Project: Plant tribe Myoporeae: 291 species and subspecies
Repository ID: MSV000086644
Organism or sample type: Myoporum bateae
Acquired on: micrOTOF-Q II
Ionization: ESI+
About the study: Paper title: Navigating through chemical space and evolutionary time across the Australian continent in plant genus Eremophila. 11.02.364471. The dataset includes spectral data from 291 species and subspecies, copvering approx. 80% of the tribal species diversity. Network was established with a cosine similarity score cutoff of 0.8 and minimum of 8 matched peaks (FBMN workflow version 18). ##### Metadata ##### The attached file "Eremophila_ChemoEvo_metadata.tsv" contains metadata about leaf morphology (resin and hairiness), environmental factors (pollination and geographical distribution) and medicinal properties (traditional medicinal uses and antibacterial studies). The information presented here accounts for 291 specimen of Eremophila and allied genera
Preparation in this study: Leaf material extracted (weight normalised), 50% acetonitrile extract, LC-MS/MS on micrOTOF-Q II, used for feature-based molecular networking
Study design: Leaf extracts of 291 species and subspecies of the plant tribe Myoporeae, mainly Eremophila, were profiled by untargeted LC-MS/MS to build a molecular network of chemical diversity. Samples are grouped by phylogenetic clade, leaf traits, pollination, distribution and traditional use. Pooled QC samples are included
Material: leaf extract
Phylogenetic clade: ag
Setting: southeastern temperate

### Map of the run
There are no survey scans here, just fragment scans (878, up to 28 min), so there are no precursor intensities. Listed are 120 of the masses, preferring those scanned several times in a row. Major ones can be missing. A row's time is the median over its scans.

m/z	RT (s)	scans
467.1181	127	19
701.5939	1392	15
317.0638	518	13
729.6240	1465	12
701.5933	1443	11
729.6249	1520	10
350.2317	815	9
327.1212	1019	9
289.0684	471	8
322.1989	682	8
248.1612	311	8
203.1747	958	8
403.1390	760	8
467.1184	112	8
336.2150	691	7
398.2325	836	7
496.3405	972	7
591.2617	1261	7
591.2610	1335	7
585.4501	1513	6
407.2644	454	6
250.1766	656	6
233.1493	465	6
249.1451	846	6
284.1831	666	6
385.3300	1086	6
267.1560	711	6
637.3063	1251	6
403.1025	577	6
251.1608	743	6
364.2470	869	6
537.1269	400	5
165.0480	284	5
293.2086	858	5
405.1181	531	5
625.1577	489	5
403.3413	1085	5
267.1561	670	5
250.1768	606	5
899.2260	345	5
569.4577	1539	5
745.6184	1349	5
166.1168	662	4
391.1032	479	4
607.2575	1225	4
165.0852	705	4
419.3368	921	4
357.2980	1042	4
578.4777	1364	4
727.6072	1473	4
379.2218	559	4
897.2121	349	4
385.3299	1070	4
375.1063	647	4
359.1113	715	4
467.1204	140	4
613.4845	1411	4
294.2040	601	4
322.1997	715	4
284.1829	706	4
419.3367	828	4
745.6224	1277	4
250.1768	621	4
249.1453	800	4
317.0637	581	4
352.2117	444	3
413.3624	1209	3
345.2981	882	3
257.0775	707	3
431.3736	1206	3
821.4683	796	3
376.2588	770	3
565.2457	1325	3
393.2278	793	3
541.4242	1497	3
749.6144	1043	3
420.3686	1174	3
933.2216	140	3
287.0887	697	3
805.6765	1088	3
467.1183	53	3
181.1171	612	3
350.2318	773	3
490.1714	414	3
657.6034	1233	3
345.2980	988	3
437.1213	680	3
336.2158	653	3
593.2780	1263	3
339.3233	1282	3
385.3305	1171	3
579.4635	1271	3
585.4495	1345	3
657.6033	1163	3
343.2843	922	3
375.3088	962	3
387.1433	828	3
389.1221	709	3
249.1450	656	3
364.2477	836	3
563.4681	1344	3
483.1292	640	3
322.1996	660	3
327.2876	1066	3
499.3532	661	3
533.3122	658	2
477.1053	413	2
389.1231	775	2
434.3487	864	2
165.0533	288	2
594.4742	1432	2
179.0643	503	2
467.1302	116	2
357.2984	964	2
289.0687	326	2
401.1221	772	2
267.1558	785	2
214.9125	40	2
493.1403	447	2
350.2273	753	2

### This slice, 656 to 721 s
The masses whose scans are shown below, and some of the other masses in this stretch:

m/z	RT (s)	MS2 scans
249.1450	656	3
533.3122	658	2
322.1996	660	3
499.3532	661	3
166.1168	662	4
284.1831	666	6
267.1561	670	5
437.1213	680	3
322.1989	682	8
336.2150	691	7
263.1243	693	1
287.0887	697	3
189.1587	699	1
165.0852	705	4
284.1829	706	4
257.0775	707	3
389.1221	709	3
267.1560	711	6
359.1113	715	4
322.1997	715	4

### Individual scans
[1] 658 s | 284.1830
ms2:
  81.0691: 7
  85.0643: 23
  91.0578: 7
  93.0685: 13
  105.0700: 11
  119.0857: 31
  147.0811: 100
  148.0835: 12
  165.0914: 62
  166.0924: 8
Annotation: Likely formula C15H22O4 ([M+NH4]+, ion C15H26NO4+). Confidence 0.89.
Assigned peaks:
  81.0691: C6H9+
  85.0643: C5H9O+
  93.0685: C7H9+
  105.0700: C8H9+
  119.0857: C9H11+
  147.0811: C10H11O+
  165.0914: C10H13O2+

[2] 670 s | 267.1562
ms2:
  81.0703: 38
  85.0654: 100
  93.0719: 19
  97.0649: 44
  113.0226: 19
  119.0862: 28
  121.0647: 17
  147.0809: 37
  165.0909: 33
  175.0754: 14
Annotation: This mass peaks at the same time as that of scan 1, and together they fit one molecule, C15H22O4, as [M+NH4]+ there and [M+H]+ here. So this ion is probably C15H23O4+.
Assigned peaks:
  81.0703: C6H9+
  85.0654: C5H9O+
  93.0719: C7H9+
  97.0649: C6H9O+
  113.0226: C5H5O3+
  119.0862: C9H11+
  121.0647: C8H9O+
  147.0809: C10H11O+
  165.0909: C10H13O2+

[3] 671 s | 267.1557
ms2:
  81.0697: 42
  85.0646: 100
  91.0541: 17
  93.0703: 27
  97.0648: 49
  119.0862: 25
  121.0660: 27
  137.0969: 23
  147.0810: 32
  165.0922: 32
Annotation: This mass peaks at the same time as that of scan 1, and together they fit one molecule, C15H22O4, as [M+NH4]+ there and [M+H]+ here. That would make the ion C15H23O4+.
Assigned peaks:
  81.0697: C6H9+
  85.0646: C5H9O+
  91.0541: C7H7+
  93.0703: C7H9+
  97.0648: C6H9O+
  119.0862: C9H11+
  121.0660: C8H9O+
  137.0969: C9H13O+
  147.0810: C10H11O+
  165.0922: C10H13O2+

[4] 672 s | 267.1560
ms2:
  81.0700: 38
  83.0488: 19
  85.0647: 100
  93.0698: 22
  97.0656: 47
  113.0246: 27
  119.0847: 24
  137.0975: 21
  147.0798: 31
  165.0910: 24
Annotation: This mass peaks at the same time as that of scan 1, and together they fit one molecule, C15H22O4, as [M+NH4]+ there and [M+H]+ here. So this ion is probably C15H23O4+.
Assigned peaks:
  81.0700: C6H9+
  83.0488: C5H7O+
  85.0647: C5H9O+
  93.0698: C7H9+
  97.0656: C6H9O+
  113.0246: C5H5O3+
  119.0847: C9H11+
  137.0975: C9H13O+
  147.0798: C10H11O+
  165.0910: C10H13O2+

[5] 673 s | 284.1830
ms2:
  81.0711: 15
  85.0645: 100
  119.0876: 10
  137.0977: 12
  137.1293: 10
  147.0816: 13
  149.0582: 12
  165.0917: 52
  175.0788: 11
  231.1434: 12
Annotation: Likely formula C15H22O4 ([M+NH4]+, ion C15H26NO4+). Confidence 0.96.
Assigned peaks:
  81.0711: C6H9+
  85.0645: C5H9O+
  119.0876: C9H11+
  137.0977: C9H13O+
  147.0816: C10H11O+
  149.0582: C9H9O2+
  165.0917: C10H13O2+

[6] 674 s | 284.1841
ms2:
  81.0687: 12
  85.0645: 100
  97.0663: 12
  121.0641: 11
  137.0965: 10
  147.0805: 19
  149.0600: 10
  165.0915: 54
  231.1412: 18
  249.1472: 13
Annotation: Likely formula C15H22O4 ([M+NH4]+, ion C15H26NO4+). Confidence 0.97.
Assigned peaks:
  81.0687: C6H9+
  85.0645: C5H9O+
  97.0663: C6H9O+
  121.0641: C8H9O+
  137.0965: C9H13O+
  147.0805: C10H11O+
  149.0600: C9H9O2+
  165.0915: C10H13O2+
  231.1412: C15H19O2+
  249.1472: C15H21O3+

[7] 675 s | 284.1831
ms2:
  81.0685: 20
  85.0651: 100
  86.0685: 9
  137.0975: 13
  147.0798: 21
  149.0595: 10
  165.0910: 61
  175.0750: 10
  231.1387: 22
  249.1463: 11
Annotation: Likely formula C15H22O4 ([M+NH4]+, ion C15H26NO4+). Confidence 0.96.
Assigned peaks:
  81.0685: C6H9+
  85.0651: C5H9O+
  137.0975: C9H13O+
  147.0798: C10H11O+
  149.0595: C9H9O2+
  165.0910: C10H13O2+
  231.1387: C15H19O2+
  249.1463: C15H21O3+

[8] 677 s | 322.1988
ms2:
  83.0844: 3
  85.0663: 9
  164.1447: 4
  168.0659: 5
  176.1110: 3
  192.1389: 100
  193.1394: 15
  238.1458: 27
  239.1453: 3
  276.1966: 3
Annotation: Ranked ion formulas (unconfirmed): C18H28NO4+ 0.88. If right, neutral C18H27NO4, [M+H]+. Assuming C18H28NO4+: peaks explained: 238.1458 C13H20NO3+, 192.1389 C12H18NO+, 168.0659 C8H10NO3+, 85.0663 C5H9O+.

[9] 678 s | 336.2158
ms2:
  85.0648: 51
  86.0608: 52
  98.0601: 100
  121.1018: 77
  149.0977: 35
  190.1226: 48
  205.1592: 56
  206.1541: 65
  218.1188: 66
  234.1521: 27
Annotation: Tentative composition C19H30NO4+. Confidence 0.53.
Assigned peaks:
  85.0648: C5H9O+
  86.0608: C4H8NO+
  98.0601: C5H8NO+
  121.1018: C9H13+
  149.0977: C10H13O+
  190.1226: C12H16NO+
  205.1592: C14H21O+
  206.1541: C13H20NO+
  218.1188: C13H16NO2+
  234.1521: C14H20NO2+

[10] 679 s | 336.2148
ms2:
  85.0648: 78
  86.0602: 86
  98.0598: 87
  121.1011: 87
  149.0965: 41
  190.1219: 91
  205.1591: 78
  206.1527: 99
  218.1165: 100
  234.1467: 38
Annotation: Tentative composition C19H30NO4+. Confidence 0.53.
Assigned peaks:
  85.0648: C5H9O+
  86.0602: C4H8NO+
  98.0598: C5H8NO+
  121.1011: C9H13+
  149.0965: C10H13O+
  190.1219: C12H16NO+
  205.1591: C14H21O+
  206.1527: C13H20NO+
  218.1165: C13H16NO2+
  234.1467: C14H20NO2+

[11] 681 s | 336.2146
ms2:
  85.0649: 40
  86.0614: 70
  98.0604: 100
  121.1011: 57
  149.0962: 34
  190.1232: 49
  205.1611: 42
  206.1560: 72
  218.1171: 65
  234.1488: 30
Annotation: Tentative composition C19H30NO4+. Confidence 0.53.
Assigned peaks:
  85.0649: C5H9O+
  86.0614: C4H8NO+
  98.0604: C5H8NO+
  121.1011: C9H13+
  149.0962: C10H13O+
  190.1232: C12H16NO+
  205.1611: C14H21O+
  206.1560: C13H20NO+
  218.1171: C13H16NO2+
  234.1488: C14H20NO2+

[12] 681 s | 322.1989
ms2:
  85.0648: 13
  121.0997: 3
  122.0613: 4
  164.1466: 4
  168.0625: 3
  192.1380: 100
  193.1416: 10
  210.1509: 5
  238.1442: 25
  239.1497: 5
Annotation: Ranked ion formulas (unconfirmed): C18H28NO4+ 0.72. Assuming C18H28NO4+: assigned product ions: 238.1442 C13H20NO3+, 210.1509 C12H20NO2+, 192.1380 C12H18NO+, 85.0648 C5H9O+.

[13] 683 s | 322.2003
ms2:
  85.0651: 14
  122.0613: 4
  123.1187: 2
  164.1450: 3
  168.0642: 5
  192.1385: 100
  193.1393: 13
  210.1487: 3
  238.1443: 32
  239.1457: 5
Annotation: Level 4: C18H27NO4 | [M+H]+.
Assigned peaks:
  85.0651: C5H9O+
  122.0613: C7H8NO+
  168.0642: C8H10NO3+
  192.1385: C12H18NO+
  238.1443: C13H20NO3+

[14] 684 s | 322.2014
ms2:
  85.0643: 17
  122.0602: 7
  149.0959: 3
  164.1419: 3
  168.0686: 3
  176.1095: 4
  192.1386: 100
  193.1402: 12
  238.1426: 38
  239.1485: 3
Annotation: Ranked ion formulas (unconfirmed): C18H28NO4+ 0.78. If right, neutral C18H27NO4, [M+H]+. Assuming C18H28NO4+: fragments: 238.1426 C13H20NO3+, 192.1386 C12H18NO+, 122.0602 C7H8NO+, 85.0643 C5H9O+. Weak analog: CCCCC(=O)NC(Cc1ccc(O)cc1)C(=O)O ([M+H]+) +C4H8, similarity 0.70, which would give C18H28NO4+.

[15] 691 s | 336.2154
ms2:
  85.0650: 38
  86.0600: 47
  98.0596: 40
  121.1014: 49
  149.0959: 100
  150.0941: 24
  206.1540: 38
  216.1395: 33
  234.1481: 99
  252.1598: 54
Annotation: Tentative composition C19H30NO4+. Confidence 0.54.
Assigned peaks:
  85.0650: C5H9O+
  86.0600: C4H8NO+
  98.0596: C5H8NO+
  121.1014: C9H13+
  149.0959: C10H13O+
  206.1540: C13H20NO+
  216.1395: C14H18NO+
  234.1481: C14H20NO2+
  252.1598: C14H22NO3+

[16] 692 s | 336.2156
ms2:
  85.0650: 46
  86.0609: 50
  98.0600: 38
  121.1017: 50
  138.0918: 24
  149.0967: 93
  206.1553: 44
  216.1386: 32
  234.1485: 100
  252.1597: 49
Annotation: Tentative composition C19H30NO4+. Confidence 0.54.
Assigned peaks:
  85.0650: C5H9O+
  86.0609: C4H8NO+
  98.0600: C5H8NO+
  121.1017: C9H13+
  138.0918: C8H12NO+
  149.0967: C10H13O+
  206.1553: C13H20NO+
  216.1386: C14H18NO+
  234.1485: C14H20NO2+
  252.1597: C14H22NO3+

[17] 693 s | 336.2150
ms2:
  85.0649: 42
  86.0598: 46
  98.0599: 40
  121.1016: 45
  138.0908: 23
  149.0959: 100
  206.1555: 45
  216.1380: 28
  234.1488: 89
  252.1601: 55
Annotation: Tentative composition C19H30NO4+. Confidence 0.54.
Assigned peaks:
  85.0649: C5H9O+
  86.0598: C4H8NO+
  98.0599: C5H8NO+
  121.1016: C9H13+
  138.0908: C8H12NO+
  149.0959: C10H13O+
  206.1555: C13H20NO+
  216.1380: C14H18NO+
  234.1488: C14H20NO2+
  252.1601: C14H22NO3+

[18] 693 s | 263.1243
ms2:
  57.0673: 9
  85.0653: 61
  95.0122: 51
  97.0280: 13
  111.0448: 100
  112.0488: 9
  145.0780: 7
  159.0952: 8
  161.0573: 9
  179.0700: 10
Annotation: Unassigned.

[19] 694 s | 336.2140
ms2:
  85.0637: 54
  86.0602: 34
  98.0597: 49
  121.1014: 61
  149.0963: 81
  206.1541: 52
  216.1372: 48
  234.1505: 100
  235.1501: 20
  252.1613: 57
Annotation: Tentative composition C19H30NO4+. Confidence 0.54.
Assigned peaks:
  85.0637: C5H9O+
  86.0602: C4H8NO+
  98.0597: C5H8NO+
  121.1014: C9H13+
  149.0963: C10H13O+
  206.1541: C13H20NO+
  216.1372: C14H18NO+
  234.1505: C14H20NO2+
  235.1501: C18H19+
  252.1613: C14H22NO3+

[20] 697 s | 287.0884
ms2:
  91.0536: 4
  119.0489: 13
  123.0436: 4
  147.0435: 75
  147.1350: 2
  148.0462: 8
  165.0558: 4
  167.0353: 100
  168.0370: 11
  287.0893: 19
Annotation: Likely Sakuranetin, COc1cc(O)c2c(c1)OC(c1ccc(O)cc1)CC2=O (C16H14O5, [M+H]+). Confidence 0.74. Class: Flavonoids.
Assigned peaks:
  119.0489: C8H7O+
  123.0436: C7H7O2+
  147.0435: C9H7O2+
  167.0353: C8H7O4+
  287.0893: C16H15O5+ precursor
Structure candidates for C16H14O5 [M+H]+, most likely first:
  Sakuranetin, COc1cc(O)c2c(c1)OC(c1ccc(O)cc1)CC2=O: 0.74
  none of these: 0.26

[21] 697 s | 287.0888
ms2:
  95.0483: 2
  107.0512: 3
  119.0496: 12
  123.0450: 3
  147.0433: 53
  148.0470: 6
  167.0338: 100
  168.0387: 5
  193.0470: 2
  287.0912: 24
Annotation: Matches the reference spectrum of Sakuranetin. Formula C16H14O5, ion [M+H]+, structure COc1cc(O)c2c(c1)OC(c1ccc(O)cc1)CC2=O.
Assigned peaks:
  107.0512: C7H7O+
  119.0496: C8H7O+
  123.0450: C7H7O2+
  147.0433: C9H7O2+
  167.0338: C8H7O4+
  287.0912: C16H15O5+ precursor

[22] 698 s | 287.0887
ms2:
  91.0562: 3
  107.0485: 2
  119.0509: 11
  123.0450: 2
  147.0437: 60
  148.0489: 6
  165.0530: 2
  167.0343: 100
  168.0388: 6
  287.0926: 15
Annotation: [M+H]+, C16H14O5, COc1cc(O)c2c(c1)OC(c1ccc(O)cc1)CC2=O, Sakuranetin [level 2].
Assigned peaks:
  91.0562: C7H7+ benzyl/tropylium
  107.0485: C7H7O+
  119.0509: C8H7O+
  123.0450: C7H7O2+
  147.0437: C9H7O2+
  167.0343: C8H7O4+
  287.0926: C16H15O5+ precursor

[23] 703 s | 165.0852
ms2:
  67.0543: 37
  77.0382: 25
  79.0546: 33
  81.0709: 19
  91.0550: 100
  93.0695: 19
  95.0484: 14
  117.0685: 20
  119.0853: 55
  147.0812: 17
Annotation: Not annotated.

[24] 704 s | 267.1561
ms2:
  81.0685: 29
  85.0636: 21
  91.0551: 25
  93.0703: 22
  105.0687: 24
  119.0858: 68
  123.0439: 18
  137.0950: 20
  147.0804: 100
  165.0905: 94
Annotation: Tentative composition C15H23O4+. Confidence 0.70.
Assigned peaks:
  81.0685: C6H9+
  85.0636: C5H9O+
  91.0551: C7H7+
  93.0703: C7H9+
  105.0687: C8H9+
  119.0858: C9H11+
  123.0439: C7H7O2+
  137.0950: C9H13O+
  147.0804: C10H11O+
  165.0905: C10H13O2+

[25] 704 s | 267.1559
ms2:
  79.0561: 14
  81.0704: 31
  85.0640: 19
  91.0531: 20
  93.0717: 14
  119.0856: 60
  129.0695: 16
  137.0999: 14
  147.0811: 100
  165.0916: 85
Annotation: Tentative composition C15H23O4+. Confidence 0.70.
Assigned peaks:
  79.0561: C6H7+
  81.0704: C6H9+
  85.0640: C5H9O+
  91.0531: C7H7+
  93.0717: C7H9+
  119.0856: C9H11+
  129.0695: C10H9+
  147.0811: C10H11O+
  165.0916: C10H13O2+

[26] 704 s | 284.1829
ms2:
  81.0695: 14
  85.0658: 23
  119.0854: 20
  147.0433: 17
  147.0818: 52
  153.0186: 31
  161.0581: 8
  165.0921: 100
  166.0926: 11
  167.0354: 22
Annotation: Likely formula C15H22O4 ([M+NH4]+, ion C15H26NO4+). Confidence 0.90.
Assigned peaks:
  81.0695: C6H9+
  85.0658: C5H9O+
  119.0854: C9H11+
  147.0433: C9H7O2+
  147.0818: C10H11O+
  153.0186: C7H5O4+
  165.0921: C10H13O2+

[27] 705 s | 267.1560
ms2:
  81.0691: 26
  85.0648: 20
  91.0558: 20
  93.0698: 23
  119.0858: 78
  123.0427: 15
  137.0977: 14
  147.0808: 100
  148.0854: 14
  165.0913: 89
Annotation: Tentative composition C15H23O4+. Confidence 0.70.
Assigned peaks:
  81.0691: C6H9+
  85.0648: C5H9O+
  91.0558: C7H7+
  93.0698: C7H9+
  119.0858: C9H11+
  123.0427: C7H7O2+
  137.0977: C9H13O+
  147.0808: C10H11O+
  165.0913: C10H13O2+

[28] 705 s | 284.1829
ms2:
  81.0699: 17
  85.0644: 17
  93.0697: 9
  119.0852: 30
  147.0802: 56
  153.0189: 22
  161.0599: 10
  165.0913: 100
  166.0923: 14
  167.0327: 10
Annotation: Likely formula C15H22O4 ([M+NH4]+, ion C15H26NO4+). Confidence 0.90.
Assigned peaks:
  81.0699: C6H9+
  85.0644: C5H9O+
  93.0697: C7H9+
  119.0852: C9H11+
  147.0802: C10H11O+
  153.0189: C7H5O4+
  165.0913: C10H13O2+

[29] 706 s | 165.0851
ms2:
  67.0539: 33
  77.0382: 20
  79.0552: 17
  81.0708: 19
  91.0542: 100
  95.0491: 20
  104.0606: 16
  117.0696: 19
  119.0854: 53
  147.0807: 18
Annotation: No confident match or formula.

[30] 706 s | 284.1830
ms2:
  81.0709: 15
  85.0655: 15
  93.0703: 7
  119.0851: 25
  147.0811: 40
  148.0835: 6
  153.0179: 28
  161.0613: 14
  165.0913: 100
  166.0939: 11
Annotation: Likely formula C15H22O4 ([M+NH4]+, ion C15H26NO4+). Confidence 0.90.
Assigned peaks:
  81.0709: C6H9+
  85.0655: C5H9O+
  93.0703: C7H9+
  119.0851: C9H11+
  147.0811: C10H11O+
  153.0179: C7H5O4+
  165.0913: C10H13O2+

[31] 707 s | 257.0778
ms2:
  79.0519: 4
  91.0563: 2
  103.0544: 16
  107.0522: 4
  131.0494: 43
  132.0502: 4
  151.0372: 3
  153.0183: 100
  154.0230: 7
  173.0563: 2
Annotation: Likely formula C15H12O4 ([M+H]+, ion C15H13O4+). Confidence 0.99.
Assigned peaks:
  103.0544: C8H7+
  131.0494: C9H7O+
  153.0183: C7H5O4+
Structure candidates for C15H12O4 [M+H]+, most likely first:
  O=C1CC(=C2C=CCC=C2)Oc2cc(O)cc(O)c21 (in silico): 0.12
  O=C1C=C(O)CC(=O)C1=C(O)C=Cc1ccccc1 (in silico): 0.08
  none of these: 0.80

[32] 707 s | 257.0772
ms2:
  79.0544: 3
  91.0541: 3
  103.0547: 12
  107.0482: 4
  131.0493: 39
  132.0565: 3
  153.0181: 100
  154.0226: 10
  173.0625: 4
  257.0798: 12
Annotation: Likely formula C15H12O4 ([M+H]+, ion C15H13O4+). Confidence 0.99.
Assigned peaks:
  103.0547: C8H7+
  107.0482: C7H7O+
  131.0493: C9H7O+
  153.0181: C7H5O4+
  257.0798: C15H13O4+ precursor
Structure candidates for C15H12O4 [M+H]+, most likely first:
  O=C1CC(=C2C=CCC=C2)Oc2cc(O)cc(O)c21 (in silico): 0.12
  O=C1C=C(O)CC(=O)C1=C(O)C=Cc1ccccc1 (in silico): 0.08
  none of these: 0.80

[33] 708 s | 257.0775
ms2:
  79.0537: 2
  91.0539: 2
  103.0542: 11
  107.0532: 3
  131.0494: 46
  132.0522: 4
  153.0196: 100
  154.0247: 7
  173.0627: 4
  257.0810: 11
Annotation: Likely formula C15H12O4 ([M+H]+, ion C15H13O4+). Confidence 0.99.
Assigned peaks:
  103.0542: C8H7+
  131.0494: C9H7O+
  153.0196: C7H5O4+
  257.0810: C15H13O4+ precursor
Structure candidates for C15H12O4 [M+H]+, most likely first:
  O=C1CC(=C2C=CCC=C2)Oc2cc(O)cc(O)c21 (in silico): 0.12
  O=C1C=C(O)CC(=O)C1=C(O)C=Cc1ccccc1 (in silico): 0.08
  none of these: 0.80

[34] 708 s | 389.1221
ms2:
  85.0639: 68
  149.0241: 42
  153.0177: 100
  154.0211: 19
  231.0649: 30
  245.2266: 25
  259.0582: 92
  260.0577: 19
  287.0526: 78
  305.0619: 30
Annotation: Unassigned.

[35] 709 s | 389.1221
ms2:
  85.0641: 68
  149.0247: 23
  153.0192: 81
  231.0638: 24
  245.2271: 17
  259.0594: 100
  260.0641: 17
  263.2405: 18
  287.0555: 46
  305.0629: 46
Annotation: No annotation.

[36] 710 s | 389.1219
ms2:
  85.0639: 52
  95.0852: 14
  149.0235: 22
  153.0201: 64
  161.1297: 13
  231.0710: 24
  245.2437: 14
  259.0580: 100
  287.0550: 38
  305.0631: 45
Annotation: No annotation.

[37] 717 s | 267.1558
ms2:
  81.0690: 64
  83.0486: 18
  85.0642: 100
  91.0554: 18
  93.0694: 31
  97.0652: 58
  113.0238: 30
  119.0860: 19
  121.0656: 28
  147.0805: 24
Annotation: Composition C15H23O4+; not identified further. Confidence 0.92.
Assigned peaks:
  81.0690: C6H9+
  83.0486: C5H7O+
  85.0642: C5H9O+
  91.0554: C7H7+
  93.0694: C7H9+
  97.0652: C6H9O+
  113.0238: C5H5O3+
  119.0860: C9H11+
  121.0656: C8H9O+
  147.0805: C10H11O+

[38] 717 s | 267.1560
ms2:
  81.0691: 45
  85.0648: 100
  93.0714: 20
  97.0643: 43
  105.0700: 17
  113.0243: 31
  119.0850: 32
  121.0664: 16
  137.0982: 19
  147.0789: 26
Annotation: Composition C15H23O4+; not identified further. Confidence 0.92.
Assigned peaks:
  81.0691: C6H9+
  85.0648: C5H9O+
  93.0714: C7H9+
  97.0643: C6H9O+
  105.0700: C8H9+
  113.0243: C5H5O3+
  119.0850: C9H11+
  121.0664: C8H9O+
  137.0982: C9H13O+
  147.0789: C10H11O+

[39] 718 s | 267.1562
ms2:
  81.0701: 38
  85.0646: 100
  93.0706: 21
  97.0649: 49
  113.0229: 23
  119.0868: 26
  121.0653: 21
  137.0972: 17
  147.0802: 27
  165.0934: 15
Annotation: Composition C15H23O4+; not identified further. Confidence 0.92.
Assigned peaks:
  81.0701: C6H9+
  85.0646: C5H9O+
  93.0706: C7H9+
  97.0649: C6H9O+
  113.0229: C5H5O3+
  119.0868: C9H11+
  121.0653: C8H9O+
  137.0972: C9H13O+
  147.0802: C10H11O+
  165.0934: C10H13O2+

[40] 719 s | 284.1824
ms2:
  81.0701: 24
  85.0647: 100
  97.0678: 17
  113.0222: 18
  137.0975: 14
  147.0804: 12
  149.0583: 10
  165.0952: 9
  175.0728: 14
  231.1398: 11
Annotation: Likely formula C15H22O4 ([M+NH4]+, ion C15H26NO4+). Confidence 0.95.
Assigned peaks:
  81.0701: C6H9+
  85.0647: C5H9O+
  113.0222: C5H5O3+
  137.0975: C9H13O+
  147.0804: C10H11O+
  149.0583: C9H9O2+
  231.1398: C15H19O2+

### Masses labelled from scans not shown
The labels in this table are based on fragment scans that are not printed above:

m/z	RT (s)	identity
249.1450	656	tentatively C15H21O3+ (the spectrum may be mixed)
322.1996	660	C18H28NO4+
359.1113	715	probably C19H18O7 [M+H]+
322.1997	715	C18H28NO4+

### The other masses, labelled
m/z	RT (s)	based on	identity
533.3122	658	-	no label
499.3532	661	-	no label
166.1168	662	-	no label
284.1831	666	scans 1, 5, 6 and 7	probably C15H22O4 [M+NH4]+
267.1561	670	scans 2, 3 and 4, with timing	probably [M+H]+ of the molecule that gives 284.1831 (C15H22O4)
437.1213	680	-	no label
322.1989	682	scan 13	probably C18H27NO4 [M+H]+
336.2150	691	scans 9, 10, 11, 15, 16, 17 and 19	tentatively C19H30NO4+
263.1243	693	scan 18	no label
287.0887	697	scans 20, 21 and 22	likely Sakuranetin, C16H14O5 [M+H]+
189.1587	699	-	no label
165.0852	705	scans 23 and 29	no label
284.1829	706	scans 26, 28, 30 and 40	probably C15H22O4 [M+NH4]+
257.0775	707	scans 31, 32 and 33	probably C15H12O4 [M+H]+
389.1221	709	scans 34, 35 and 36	no label
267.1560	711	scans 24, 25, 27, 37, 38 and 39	tentatively C15H23O4+

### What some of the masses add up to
- At 666 s, 2 masses probably come from one molecule, C15H22O4: 284.1831 [M+NH4]+ and 267.1561 [M+H]+.